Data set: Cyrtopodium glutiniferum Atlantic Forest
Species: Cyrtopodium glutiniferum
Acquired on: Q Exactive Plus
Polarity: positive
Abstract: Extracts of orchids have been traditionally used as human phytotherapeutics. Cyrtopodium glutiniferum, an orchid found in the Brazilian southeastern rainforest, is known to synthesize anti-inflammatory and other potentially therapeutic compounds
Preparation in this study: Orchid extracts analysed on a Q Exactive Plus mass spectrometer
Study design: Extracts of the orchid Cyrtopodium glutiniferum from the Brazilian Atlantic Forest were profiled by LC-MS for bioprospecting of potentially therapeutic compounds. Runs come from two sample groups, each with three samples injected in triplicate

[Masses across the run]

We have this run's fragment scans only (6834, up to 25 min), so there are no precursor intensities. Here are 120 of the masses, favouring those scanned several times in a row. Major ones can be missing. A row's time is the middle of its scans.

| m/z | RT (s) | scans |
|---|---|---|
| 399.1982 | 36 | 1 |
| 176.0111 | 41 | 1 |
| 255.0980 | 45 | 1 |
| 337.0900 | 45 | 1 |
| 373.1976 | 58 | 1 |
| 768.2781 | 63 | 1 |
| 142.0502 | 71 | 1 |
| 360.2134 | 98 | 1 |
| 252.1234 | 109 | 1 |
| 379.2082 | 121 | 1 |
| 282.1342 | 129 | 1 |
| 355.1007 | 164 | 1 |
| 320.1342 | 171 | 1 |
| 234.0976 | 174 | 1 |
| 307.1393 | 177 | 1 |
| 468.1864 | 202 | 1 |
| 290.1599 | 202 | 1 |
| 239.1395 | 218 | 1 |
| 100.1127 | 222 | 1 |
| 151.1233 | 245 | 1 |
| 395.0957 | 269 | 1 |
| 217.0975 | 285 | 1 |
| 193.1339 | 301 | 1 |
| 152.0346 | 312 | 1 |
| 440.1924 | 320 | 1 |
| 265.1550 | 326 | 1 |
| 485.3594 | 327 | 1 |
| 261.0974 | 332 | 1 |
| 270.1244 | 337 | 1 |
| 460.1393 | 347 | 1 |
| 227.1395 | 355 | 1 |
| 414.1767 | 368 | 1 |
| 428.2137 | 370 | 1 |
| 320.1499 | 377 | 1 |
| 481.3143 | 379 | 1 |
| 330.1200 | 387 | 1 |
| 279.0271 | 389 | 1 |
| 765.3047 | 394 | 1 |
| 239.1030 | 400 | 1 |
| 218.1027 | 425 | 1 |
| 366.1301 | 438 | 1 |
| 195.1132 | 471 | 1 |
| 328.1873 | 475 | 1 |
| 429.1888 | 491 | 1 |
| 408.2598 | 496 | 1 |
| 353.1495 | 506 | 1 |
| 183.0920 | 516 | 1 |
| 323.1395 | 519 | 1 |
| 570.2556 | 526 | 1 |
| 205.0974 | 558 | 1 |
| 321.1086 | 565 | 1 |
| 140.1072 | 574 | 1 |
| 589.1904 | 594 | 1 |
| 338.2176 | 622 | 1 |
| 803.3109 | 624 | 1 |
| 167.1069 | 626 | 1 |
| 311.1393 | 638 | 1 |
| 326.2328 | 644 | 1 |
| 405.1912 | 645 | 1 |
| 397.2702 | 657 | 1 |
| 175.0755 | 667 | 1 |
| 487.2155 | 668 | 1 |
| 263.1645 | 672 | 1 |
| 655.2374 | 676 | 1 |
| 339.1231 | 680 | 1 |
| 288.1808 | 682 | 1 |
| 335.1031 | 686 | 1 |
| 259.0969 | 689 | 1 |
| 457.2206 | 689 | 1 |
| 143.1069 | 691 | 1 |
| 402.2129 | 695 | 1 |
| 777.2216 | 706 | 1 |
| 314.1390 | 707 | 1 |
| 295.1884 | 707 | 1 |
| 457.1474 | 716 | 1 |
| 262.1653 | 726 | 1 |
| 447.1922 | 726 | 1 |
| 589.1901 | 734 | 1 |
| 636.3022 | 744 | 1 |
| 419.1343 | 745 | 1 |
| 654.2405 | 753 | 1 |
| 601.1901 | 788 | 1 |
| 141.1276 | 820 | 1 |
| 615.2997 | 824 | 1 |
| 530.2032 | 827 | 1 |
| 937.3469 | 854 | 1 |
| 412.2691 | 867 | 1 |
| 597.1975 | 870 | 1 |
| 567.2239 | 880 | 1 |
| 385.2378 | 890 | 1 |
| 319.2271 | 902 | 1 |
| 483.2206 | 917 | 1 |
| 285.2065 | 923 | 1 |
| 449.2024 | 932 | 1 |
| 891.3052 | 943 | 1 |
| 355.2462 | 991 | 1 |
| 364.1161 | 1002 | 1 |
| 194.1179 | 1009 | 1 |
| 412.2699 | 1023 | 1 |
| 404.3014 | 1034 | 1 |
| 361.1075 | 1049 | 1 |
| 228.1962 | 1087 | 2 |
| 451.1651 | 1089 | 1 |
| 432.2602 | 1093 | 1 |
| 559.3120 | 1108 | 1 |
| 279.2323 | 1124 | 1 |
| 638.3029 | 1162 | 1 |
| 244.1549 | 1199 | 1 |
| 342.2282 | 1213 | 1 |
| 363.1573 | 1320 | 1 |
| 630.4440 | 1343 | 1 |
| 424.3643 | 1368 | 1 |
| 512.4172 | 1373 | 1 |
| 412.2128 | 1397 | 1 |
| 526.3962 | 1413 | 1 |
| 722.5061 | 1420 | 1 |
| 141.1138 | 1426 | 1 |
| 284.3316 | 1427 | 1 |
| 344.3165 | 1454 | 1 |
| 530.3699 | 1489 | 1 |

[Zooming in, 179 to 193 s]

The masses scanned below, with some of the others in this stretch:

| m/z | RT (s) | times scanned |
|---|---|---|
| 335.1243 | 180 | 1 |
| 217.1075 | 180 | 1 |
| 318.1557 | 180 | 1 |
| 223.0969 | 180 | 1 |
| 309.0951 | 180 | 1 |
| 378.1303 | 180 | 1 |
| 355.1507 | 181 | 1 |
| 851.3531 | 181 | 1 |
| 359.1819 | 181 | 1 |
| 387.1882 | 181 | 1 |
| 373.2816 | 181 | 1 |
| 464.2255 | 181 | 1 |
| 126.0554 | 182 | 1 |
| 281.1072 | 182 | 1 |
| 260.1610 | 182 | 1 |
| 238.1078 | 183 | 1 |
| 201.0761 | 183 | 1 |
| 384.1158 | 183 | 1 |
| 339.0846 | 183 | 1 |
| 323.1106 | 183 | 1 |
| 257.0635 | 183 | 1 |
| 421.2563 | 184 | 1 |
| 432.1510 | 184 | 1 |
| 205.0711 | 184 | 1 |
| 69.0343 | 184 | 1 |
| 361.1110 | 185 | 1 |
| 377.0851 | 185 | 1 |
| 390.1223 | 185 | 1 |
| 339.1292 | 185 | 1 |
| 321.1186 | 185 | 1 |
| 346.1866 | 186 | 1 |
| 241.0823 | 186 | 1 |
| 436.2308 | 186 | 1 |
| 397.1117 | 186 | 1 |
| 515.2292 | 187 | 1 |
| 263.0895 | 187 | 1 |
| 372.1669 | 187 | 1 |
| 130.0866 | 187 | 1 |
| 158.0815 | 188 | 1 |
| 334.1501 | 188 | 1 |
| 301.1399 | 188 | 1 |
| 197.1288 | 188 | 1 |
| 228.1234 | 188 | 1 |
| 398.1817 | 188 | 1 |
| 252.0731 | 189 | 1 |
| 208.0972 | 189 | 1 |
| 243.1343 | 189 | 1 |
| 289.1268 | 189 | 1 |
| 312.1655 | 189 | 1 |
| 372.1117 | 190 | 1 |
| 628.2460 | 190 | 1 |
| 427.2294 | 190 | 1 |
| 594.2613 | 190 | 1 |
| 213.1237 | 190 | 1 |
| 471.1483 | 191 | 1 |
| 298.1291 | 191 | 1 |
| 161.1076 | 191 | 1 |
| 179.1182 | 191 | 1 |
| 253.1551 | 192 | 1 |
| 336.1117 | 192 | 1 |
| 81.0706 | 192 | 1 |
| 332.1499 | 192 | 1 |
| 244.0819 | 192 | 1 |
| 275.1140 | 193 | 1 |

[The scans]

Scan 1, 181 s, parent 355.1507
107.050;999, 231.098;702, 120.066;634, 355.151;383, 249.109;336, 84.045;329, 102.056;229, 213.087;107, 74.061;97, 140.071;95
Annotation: Likely formula C16H22N2O7 ([M+H]+, ion C16H23N2O7+).
Peaks: 74.061 C3H8NO+; 84.045 C4H6NO+; 102.056 C4H8NO2+; 107.050 C7H7O+; 120.066 C4H10NO3+; 140.071 C7H10NO2+; 213.087 C9H13N2O4+; 231.098 C9H15N2O5+; 249.109 C9H17N2O6+; 355.151 C16H23N2O7+ precursor

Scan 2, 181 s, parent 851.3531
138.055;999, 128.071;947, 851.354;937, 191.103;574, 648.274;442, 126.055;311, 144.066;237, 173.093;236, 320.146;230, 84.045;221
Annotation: Likely formula C34H54N6O19 ([M+H]+, ion C34H55N6O19+). Likely class: Carboxylic acids and derivatives.
Possible structures for C34H54N6O19 [M+H]+ (probability): 0.06 (NAG)(anNAM)-Aem, CC(=O)NC1C(OC2C3COC(O3)C(NC(C)=O)C2OC(C)C(=O)NC(C)C(=O)NC(CCC(=O)NC(CCCC(N)C(=O)O)C(=O)O)C(=O)O)OC(CO)C(O)C1O; 0.05 CC(=O)NC1C(OC2C3COC(O3)C(NC(C)=O)C2OC(C)C(=O)NC(C)C(=O)NC(CCC(=O)O)C(=O)NC(CCCC(N)C(=O)O)C(=O)O)OC(CO)C(O)C1O; 0.89 none of these
Peaks: 84.045 C4H6NO+; 126.055 C6H8NO2+; 128.071 C6H10NO2+; 138.055 C7H8NO2+; 144.066 C6H10NO3+; 173.093 C7H13N2O3+; 191.103 C7H15N2O4+; 320.146 C12H22N3O7+; 851.354 C34H55N6O19+ precursor

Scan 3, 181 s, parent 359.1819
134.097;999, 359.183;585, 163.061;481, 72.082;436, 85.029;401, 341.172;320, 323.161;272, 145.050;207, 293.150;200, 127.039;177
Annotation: Tentative composition C16H27N2O7+. This ion alone may not settle the call.
Peaks: 72.082 C4H10N+; 85.029 C4H5O2+; 127.039 C6H7O3+; 134.097 C9H12N+; 145.050 C6H9O4+; 163.061 C6H11O5+; 293.150 C15H21N2O4+; 323.161 C16H23N2O5+; 341.172 C16H25N2O6+; 359.183 C16H27N2O7+ precursor

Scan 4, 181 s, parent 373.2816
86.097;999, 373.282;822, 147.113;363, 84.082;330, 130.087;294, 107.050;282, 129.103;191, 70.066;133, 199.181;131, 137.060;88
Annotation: Level 3: C18H36N4O4 | [M+H]+ | isoleucylisoleucyllysine or isomer | CCC(C)C(N)C(=O)NC(C(=O)NC(CCCCN)C(=O)O)C(C)CC. (Organic Polymers > Polypeptides).
Peaks: 70.066 C4H8N+; 84.082 C5H10N+; 86.097 C5H12N+; 129.103 C6H13N2O+; 130.087 C6H12NO2+; 147.113 C6H15N2O2+; 199.181 C11H23N2O+; 373.282 C18H37N4O4+ precursor

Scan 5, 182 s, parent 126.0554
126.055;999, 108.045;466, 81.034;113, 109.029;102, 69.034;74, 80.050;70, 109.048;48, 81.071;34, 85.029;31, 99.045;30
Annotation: Composition C6H8NO2+; not identified further.
Peaks: 69.034 C4H5O+; 80.050 C5H6N+; 81.034 C5H5O+; 85.029 C4H5O2+; 99.045 C5H7O2+; 108.045 C6H6NO+; 109.029 C6H5O2+; 126.055 C6H8NO2+ precursor

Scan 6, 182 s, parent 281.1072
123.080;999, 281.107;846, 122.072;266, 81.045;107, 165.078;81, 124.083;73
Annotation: Likely formula C12H16N4O2S ([M+H]+, ion C12H17N4O2S+).
Possible structures for C12H16N4O2S [M+H]+ (probability): 0.62 Cc1ncc(Cn2c(C)c(CCO)sc2=O)c(N)n1; 0.38 none of these
Peaks: 81.045 C4H5N2+; 122.072 C6H8N3+; 123.080 C6H9N3+•; 165.078 C7H9N4O+; 281.107 C12H17N4O2S+ precursor

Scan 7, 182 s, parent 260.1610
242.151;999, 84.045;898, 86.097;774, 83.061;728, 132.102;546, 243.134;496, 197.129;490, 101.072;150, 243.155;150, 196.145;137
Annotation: Likely formula C11H21N3O4 ([M+H]+, ion C11H22N3O4+). Likely class: Carboxylic acids and derivatives.
Possible structures for C11H21N3O4 [M+H]+ (probability): 0.10 Gln-Ile, CCC(C)C(NC(=O)C(N)CCC(N)=O)C(=O)O; 0.06 Gln-Leu, CC(C)CC(NC(=O)C(N)CCC(N)=O)C(=O)O; 0.84 none of these
Peaks: 83.061 C4H7N2+; 84.045 C4H6NO+; 86.097 C5H12N+; 101.072 C4H9N2O+; 132.102 C6H14NO2+; 196.145 C10H18N3O+; 197.129 C10H17N2O2+; 242.151 C11H20N3O3+; 243.134 C11H19N2O4+

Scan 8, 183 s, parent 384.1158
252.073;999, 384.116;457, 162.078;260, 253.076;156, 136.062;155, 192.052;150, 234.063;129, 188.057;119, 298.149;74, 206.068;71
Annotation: Neutral formula C14H17N5O8 ([M+H]+); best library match S-N6-succinyladenosine, SMILES O=C(O)CC(Nc1ncnc2c1ncn2C1OC(CO)C(O)C1O)C(=O)O. Compound class: Nucleosides, nucleotides, and analogues / Purine nucleosides.
Peaks: 136.062 C5H6N5+ protonated adenine; 384.116 C14H18N5O8+ precursor

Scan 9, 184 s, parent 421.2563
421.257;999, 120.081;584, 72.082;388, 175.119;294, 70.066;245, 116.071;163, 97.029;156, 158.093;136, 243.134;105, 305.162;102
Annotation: Likely formula C20H32N6O4 ([M+H]+, ion C20H33N6O4+). Likely class: Polypeptides.
Possible structures for C20H32N6O4 [M+H]+ (probability): 0.43 Val-Phe-Arg, CC(C)C(N)C(=O)NC(Cc1ccccc1)C(=O)NC(CCCN=C(N)N)C(=O)O; 0.03 phenylalanylvalylarginine, CC(C)C(NC(=O)C(N)Cc1ccccc1)C(=O)NC(CCCN=C(N)N)C(=O)O; 0.54 none of these
Peaks: 70.066 C4H8N+; 72.082 C4H10N+; 97.029 C5H5O2+; 116.071 C5H10NO2+; 120.081 C8H10N+; 158.093 C6H12N3O2+; 175.119 C6H15N4O2+; 243.134 C9H17N5O3+•; 305.162 C15H21N4O3+; 421.257 C20H33N6O4+ precursor

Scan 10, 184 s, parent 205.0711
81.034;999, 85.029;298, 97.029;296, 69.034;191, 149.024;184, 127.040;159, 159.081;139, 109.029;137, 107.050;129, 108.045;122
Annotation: Composition C8H13O6+; not identified further.
Possible structures for C8H12O6 [M+H]+ (probability): 0.08 CC(=O)OC1C2OCC(O2)C(O)C1O; 0.08 CC(=O)OC1C(O)C2COC(O2)C1O; 0.84 none of these
Peaks: 69.034 C4H5O+; 81.034 C5H5O+; 85.029 C4H5O2+; 97.029 C5H5O2+; 107.050 C7H7O+; 109.029 C6H5O2+; 127.040 C6H7O3+

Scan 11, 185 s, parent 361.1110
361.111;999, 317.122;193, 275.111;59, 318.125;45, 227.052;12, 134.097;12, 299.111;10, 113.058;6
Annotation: Likely formula C13H22O10 ([M+Na]+, ion C13H22NaO10+).
Peaks: 275.111 C10H20NaO7+; 299.111 C12H20NaO7+; 317.122 C12H22NaO8+; 361.111 C13H22NaO10+ precursor

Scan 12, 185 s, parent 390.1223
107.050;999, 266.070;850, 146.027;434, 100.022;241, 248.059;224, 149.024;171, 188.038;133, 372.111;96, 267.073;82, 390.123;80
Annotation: Composition C16H24NO8S+; not identified further.
Peaks: 100.022 C4H6NS+; 107.050 C7H7O+; 146.027 C5H8NO2S+; 149.024 C8H5O3+; 188.038 C7H10NO3S+; 248.059 C9H14NO5S+; 266.070 C9H16NO6S+; 390.123 C16H24NO8S+ precursor

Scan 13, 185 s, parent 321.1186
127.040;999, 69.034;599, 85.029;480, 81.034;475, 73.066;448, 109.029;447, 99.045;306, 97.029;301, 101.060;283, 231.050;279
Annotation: Composition C13H21O9+; not identified further.
Peaks: 69.034 C4H5O+; 73.066 C4H9O+; 81.034 C5H5O+; 85.029 C4H5O2+; 97.029 C5H5O2+; 99.045 C5H7O2+; 101.060 C5H9O2+; 109.029 C6H5O2+; 127.040 C6H7O3+; 231.050 C9H11O7+

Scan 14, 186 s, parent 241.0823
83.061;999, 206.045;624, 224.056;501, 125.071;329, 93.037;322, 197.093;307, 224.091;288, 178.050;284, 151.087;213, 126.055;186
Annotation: Composition C10H13N2O5+; not identified further.
Peaks: 83.061 C4H7N2+; 125.071 C6H9N2O+; 126.055 C6H8NO2+; 151.087 C8H11N2O+; 178.050 C9H8NO3+; 197.093 C9H13N2O3+; 206.045 C10H8NO4+; 224.056 C10H10NO5+

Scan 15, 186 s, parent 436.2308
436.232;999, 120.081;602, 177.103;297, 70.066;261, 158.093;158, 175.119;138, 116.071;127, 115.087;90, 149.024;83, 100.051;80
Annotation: Likely formula C19H29N7O5 ([M+H]+, ion C19H30N7O5+). Likely class: Polypeptides.
Possible structures for C19H29N7O5 [M+H]+ (probability): 0.12 N=C(N)NCCCC(NC(=O)CNC(=O)C(Cc1ccccc1)NC(=O)CN)C(=O)O (in silico); 0.88 none of these
Peaks: 70.066 C4H8N+; 100.051 C3H6N3O+; 115.087 C5H11N2O+; 116.071 C5H10NO2+; 120.081 C8H10N+; 149.024 C8H5O3+; 158.093 C6H12N3O2+; 175.119 C6H15N4O2+; 177.103 C10H13N2O+; 436.232 C19H30N7O5+ precursor

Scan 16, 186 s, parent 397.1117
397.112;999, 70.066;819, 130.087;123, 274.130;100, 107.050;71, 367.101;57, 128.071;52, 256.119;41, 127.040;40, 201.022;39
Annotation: Low-mass fragments fit 130.087 C6H12NO2+, 128.071 C6H10NO2+, 107.050 C7H7O+.

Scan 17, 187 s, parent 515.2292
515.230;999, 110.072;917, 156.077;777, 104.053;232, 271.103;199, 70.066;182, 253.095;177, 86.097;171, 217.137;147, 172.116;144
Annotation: Composition C21H35N6O7S+; not identified further. Likely class: Polypeptides.
Peaks: 70.066 C4H8N+; 86.097 C5H12N+; 104.053 C4H10NS+; 110.072 C5H8N3+; 156.077 C6H10N3O2+; 172.116 C9H18NS+; 217.137 C10H21N2OS+; 253.095 C10H13N4O4+; 271.103 C14H15N4S+; 515.230 C21H35N6O7S+ precursor

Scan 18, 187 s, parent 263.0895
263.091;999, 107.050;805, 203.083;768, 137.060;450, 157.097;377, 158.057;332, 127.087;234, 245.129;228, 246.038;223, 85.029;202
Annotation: Low-mass fragments fit 127.087 C6H11N2O+, 107.050 C7H7O+, 85.029 C4H5O2+.

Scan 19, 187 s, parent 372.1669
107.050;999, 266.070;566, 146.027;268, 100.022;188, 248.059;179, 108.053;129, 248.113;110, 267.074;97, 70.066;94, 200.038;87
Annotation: Tentative composition C17H26NO8+. Some main peaks are unassigned, so the spectrum may be mixed.

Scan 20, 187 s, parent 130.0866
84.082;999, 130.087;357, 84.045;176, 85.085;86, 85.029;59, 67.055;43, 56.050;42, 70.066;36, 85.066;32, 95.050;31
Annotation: Composition C6H12NO2+; not identified further. Likely class: Carboxylic acids and derivatives.
Peaks: 56.050 C3H6N+; 67.055 C5H7+; 84.045 C4H6NO+; 84.082 C5H10N+; 85.029 C4H5O2+; 130.087 C6H12NO2+ precursor

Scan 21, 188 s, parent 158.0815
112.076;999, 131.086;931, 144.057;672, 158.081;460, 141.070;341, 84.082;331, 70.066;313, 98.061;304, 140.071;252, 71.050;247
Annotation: Likely formula C7H11NO3 ([M+H]+, ion C7H12NO3+).
Peaks: 70.066 C4H8N+; 71.050 C4H7O+; 84.082 C5H10N+; 98.061 C5H8NO+; 112.076 C6H10NO+; 140.071 C7H10NO2+; 158.081 C7H12NO3+ precursor

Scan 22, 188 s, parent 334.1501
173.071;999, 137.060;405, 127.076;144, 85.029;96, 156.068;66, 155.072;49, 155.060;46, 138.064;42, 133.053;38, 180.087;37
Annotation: Likely formula C14H20O8 ([M+NH4]+, ion C14H24NO8+). Some main peaks are unassigned, so the spectrum may be mixed.

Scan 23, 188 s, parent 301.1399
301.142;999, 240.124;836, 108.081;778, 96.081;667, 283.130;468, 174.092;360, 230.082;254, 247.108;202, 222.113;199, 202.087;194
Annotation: Likely formula C13H20N2O6 ([M+H]+, ion C13H21N2O6+).
Peaks: 96.081 C6H10N+; 108.081 C7H10N+; 174.092 C11H12NO+; 202.087 C12H12NO2+; 222.113 C12H16NO3+; 230.082 C13H12NO3+; 240.124 C12H18NO4+; 283.130 C13H19N2O5+; 301.142 C13H21N2O6+ precursor

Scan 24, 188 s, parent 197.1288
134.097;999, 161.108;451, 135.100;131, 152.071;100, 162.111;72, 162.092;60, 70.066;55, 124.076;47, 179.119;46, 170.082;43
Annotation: Composition C10H17N2O2+; not identified further.
Peaks: 70.066 C4H8N+; 124.076 C7H10NO+; 134.097 C9H12N+; 152.071 C8H10NO2+; 161.108 C10H13N2+; 162.092 C10H12NO+; 179.119 C10H15N2O+

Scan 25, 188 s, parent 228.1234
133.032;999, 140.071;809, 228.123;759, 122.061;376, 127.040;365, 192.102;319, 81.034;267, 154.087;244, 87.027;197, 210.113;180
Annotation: Tentative composition C11H18NO4+.
Peaks: 81.034 C5H5O+; 122.061 C7H8NO+; 127.040 C6H7O3+; 140.071 C7H10NO2+; 154.087 C8H12NO2+; 192.102 C11H14NO2+; 210.113 C11H16NO3+; 228.123 C11H18NO4+ precursor

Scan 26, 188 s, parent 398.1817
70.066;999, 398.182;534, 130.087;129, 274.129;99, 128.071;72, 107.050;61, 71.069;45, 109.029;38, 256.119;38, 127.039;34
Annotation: Level 4: C19H28NO8+.
Peaks: 70.066 C4H8N+; 107.050 C7H7O+; 128.071 C6H10NO2+; 130.087 C6H12NO2+; 274.129 C12H20NO6+; 398.182 C19H28NO8+ precursor

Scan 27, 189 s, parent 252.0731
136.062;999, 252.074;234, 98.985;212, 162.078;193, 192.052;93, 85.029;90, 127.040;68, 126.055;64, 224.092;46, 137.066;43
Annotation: Likely formula C9H9N5O4 ([M+H]+, ion C9H10N5O4+).
Possible structures for C9H9N5O4 [M+H]+ (probability): 0.43 2-(6-aminopurin-9-yl)butanedioic acid, Nc1ncnc2c1ncn2C(CC(=O)O)C(=O)O; 0.33 2-(9H-purin-6-ylamino)butanedioic acid, O=C(O)CC(Nc1ncnc2[nH]cnc12)C(=O)O; 0.24 none of these
Peaks: 85.029 C4H5O2+; 126.055 C6H8NO2+; 127.040 C6H7O3+; 136.062 C5H6N5+; 162.078 C7H8N5+; 192.052 C7H6N5O2+; 252.074 C9H10N5O4+ precursor

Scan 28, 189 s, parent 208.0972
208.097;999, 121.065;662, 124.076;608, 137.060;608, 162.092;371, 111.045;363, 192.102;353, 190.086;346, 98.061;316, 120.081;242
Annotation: Composition C11H14NO3+; not identified further.
Peaks: 98.061 C5H8NO+; 111.045 C6H7O2+; 120.081 C8H10N+; 121.065 C8H9O+; 124.076 C7H10NO+; 137.060 C8H9O2+; 162.092 C10H12NO+; 190.086 C11H12NO2+; 208.097 C11H14NO3+ precursor

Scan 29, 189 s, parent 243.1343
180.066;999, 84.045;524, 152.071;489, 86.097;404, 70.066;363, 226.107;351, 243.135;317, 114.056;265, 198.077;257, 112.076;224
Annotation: Likely formula C11H18N2O4 ([M+H]+, ion C11H19N2O4+).
Peaks: 70.066 C4H8N+; 84.045 C4H6NO+; 86.097 C5H12N+; 112.076 C6H10NO+; 114.056 C5H8NO2+; 152.071 C8H10NO2+; 180.066 C9H10NO3+; 198.077 C9H12NO4+; 243.135 C11H19N2O4+ precursor

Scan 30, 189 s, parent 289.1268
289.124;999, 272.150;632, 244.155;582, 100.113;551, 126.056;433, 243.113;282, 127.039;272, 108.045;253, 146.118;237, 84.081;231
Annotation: Low-mass fragments fit 127.039 C6H7O3+, 126.056 C6H8NO2+, 108.045 C6H6NO+, 100.113 C6H14N+, 84.081 C5H10N+.

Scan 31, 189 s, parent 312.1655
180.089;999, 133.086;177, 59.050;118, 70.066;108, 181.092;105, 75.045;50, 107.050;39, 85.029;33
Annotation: Low-mass fragments fit 133.086 C6H13O3+, 70.066 C4H8N+.

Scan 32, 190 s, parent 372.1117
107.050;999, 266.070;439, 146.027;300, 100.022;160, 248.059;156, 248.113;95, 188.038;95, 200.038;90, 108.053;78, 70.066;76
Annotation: Tentative composition C16H22NO7S+.
Peaks: 70.066 C4H8N+; 100.022 C4H6NS+; 107.050 C7H7O+; 146.027 C5H8NO2S+; 188.038 C7H10NO3S+; 200.038 C8H10NO3S+; 248.113 C10H18NO6+; 266.070 C9H16NO6S+

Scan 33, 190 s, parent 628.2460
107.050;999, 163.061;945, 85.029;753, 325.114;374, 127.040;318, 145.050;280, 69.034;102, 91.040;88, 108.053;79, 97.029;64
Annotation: Composition C25H42NO17+; not identified further. Likely class: Organooxygen compounds.
Peaks: 69.034 C4H5O+; 85.029 C4H5O2+; 91.040 C3H7O3+; 97.029 C5H5O2+; 107.050 C7H7O+; 127.040 C6H7O3+; 145.050 C6H9O4+; 163.061 C6H11O5+; 325.114 C12H21O10+

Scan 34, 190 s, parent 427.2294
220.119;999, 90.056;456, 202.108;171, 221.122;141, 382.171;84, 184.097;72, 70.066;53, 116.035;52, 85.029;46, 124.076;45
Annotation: Low-mass fragments fit 116.035 C4H6NO3+, 90.056 C3H8NO2+, 70.066 C4H8N+.

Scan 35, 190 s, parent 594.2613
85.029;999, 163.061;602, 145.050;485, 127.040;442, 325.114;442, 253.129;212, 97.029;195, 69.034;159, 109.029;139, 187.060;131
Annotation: Likely formula C22H40O17 ([M+NH4]+, ion C22H44NO17+).
Peaks: 69.034 C4H5O+; 85.029 C4H5O2+; 97.029 C5H5O2+; 109.029 C6H5O2+; 127.040 C6H7O3+; 145.050 C6H9O4+; 163.061 C6H11O5+; 187.060 C8H11O5+; 253.129 C10H21O7+; 325.114 C12H21O10+

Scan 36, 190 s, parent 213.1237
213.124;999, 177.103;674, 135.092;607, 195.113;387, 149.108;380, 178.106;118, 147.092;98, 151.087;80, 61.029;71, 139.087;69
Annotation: Likely formula C10H16N2O3 ([M+H]+, ion C10H17N2O3+). Likely class: Diazines.
Possible structures for C10H16N2O3 [M+H]+ (probability): 0.08 Cc1cnc(C)c(CC(O)C(O)CO)n1 (in silico); 0.07 4-(5,6-dimethylpyrazin-2-yl)butane-1,2,3-triol, Cc1ncc(CC(O)C(O)CO)nc1C; 0.04 Cc1cnc(CC(O)C(O)CO)c(C)n1 (in silico); 0.81 none of these
Peaks: 61.029 C2H5O2+; 135.092 C8H11N2+; 139.087 C7H11N2O+; 147.092 C9H11N2+; 149.108 C9H13N2+; 151.087 C8H11N2O+; 177.103 C10H13N2O+; 195.113 C10H15N2O2+; 213.124 C10H17N2O3+ precursor

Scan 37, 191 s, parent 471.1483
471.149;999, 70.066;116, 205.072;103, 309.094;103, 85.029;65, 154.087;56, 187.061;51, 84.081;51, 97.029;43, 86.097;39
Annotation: Low-mass fragments fit 154.087 C8H12NO2+, 97.029 C5H5O2+, 86.097 C5H12N+, 85.029 C4H5O2+, 84.081 C5H10N+.

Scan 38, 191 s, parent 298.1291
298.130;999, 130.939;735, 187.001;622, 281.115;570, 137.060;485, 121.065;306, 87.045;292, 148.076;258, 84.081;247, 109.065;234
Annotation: Tentative composition C14H20NO6+.
Possible structures for C14H19NO6 [M+H]+ (probability): 0.18 O=C(O)CCCC(NCCc1ccc(O)c(O)c1)C(=O)O; 0.82 none of these
Peaks: 84.081 C5H10N+; 87.045 C4H7O2+; 109.065 C7H9O+; 121.065 C8H9O+; 137.060 C8H9O2+; 148.076 C9H10NO+; 298.130 C14H20NO6+ precursor

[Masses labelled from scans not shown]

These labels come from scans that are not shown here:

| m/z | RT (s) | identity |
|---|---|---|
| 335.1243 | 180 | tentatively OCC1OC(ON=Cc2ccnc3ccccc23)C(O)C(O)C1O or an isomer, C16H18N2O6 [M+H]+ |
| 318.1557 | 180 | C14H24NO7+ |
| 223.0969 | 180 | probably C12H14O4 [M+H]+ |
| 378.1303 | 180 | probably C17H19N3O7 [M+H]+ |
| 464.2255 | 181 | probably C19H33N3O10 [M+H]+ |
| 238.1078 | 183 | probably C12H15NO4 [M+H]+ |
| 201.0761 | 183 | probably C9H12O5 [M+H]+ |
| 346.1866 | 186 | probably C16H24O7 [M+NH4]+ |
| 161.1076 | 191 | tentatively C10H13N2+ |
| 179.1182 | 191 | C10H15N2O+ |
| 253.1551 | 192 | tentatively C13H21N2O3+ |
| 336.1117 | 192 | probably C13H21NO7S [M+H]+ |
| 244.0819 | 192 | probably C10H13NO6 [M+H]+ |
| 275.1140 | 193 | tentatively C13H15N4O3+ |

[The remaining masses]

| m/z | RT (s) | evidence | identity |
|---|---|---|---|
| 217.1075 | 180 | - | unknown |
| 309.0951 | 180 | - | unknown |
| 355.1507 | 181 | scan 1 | probably C16H22N2O7 [M+H]+ |
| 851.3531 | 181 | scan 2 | probably C34H54N6O19 [M+H]+ |
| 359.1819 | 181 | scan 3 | tentatively C16H27N2O7+ |
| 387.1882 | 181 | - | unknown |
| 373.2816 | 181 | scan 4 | tentatively isoleucylisoleucyllysine or an isomer, C18H36N4O4 [M+H]+ |
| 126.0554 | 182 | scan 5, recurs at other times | C6H8NO2+ (perhaps background, or a peak's tail) |
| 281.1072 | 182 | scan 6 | probably C12H16N4O2S [M+H]+ |
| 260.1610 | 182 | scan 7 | probably C11H21N3O4 [M+H]+ |
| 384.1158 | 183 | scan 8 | putatively S-N6-succinyladenosine, C14H17N5O8 [M+H]+ |
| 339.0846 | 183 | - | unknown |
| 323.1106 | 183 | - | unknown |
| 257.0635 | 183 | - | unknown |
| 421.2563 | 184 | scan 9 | probably C20H32N6O4 [M+H]+ |
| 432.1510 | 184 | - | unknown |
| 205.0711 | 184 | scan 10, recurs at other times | C8H13O6+ (perhaps background, or a peak's tail) |
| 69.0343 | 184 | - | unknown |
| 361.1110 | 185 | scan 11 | probably C13H22O10 [M+Na]+ |
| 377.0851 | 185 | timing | probably [M+K]+ of the molecule that gives 361.1110 (C13H22O10) |
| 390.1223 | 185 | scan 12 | C16H24NO8S+ |
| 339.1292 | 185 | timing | probably [M+H]+ of the molecule that gives 361.1110 (C13H22O10) |
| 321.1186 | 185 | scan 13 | C13H21O9+ |
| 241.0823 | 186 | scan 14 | C10H13N2O5+ |
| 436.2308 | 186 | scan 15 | probably C19H29N7O5 [M+H]+ |
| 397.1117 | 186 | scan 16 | unknown |
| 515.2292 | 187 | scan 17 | C21H35N6O7S+ |
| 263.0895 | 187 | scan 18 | unknown |
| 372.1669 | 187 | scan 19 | tentatively C17H26NO8+ (the spectrum may be mixed) |
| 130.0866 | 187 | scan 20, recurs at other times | C6H12NO2+ (perhaps background, or a peak's tail) |
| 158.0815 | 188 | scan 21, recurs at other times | probably C7H11NO3 [M+H]+ (perhaps background, or a peak's tail) |
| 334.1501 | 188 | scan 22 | probably C14H20O8 [M+NH4]+ (the spectrum may be mixed) |
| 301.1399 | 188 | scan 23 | probably C13H20N2O6 [M+H]+ |
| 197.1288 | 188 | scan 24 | C10H17N2O2+ |
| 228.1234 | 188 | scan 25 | tentatively C11H18NO4+ |
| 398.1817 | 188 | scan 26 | C19H28NO8+ |
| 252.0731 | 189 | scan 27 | probably C9H9N5O4 [M+H]+ |
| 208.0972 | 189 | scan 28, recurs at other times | C11H14NO3+ (perhaps background, or a peak's tail) |
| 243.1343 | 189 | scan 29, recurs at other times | probably C11H18N2O4 [M+H]+ (perhaps background, or a peak's tail) |
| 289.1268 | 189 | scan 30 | unknown |
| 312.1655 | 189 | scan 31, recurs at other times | unknown (perhaps background, or a peak's tail) |
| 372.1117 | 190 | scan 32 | tentatively C16H22NO7S+ |
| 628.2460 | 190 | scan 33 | C25H42NO17+ |
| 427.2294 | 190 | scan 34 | unknown |
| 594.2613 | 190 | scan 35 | probably C22H40O17 [M+NH4]+ |
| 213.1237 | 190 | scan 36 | probably C10H16N2O3 [M+H]+ |
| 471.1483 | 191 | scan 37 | unknown |
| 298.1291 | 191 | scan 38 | tentatively C14H20NO6+ |
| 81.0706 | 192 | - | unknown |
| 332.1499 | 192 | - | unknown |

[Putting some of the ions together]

- At 185 s, 3 masses probably come from one molecule, C13H22O10: 361.1110 [M+Na]+, 339.1292 [M+H]+ and 377.0851 [M+K]+.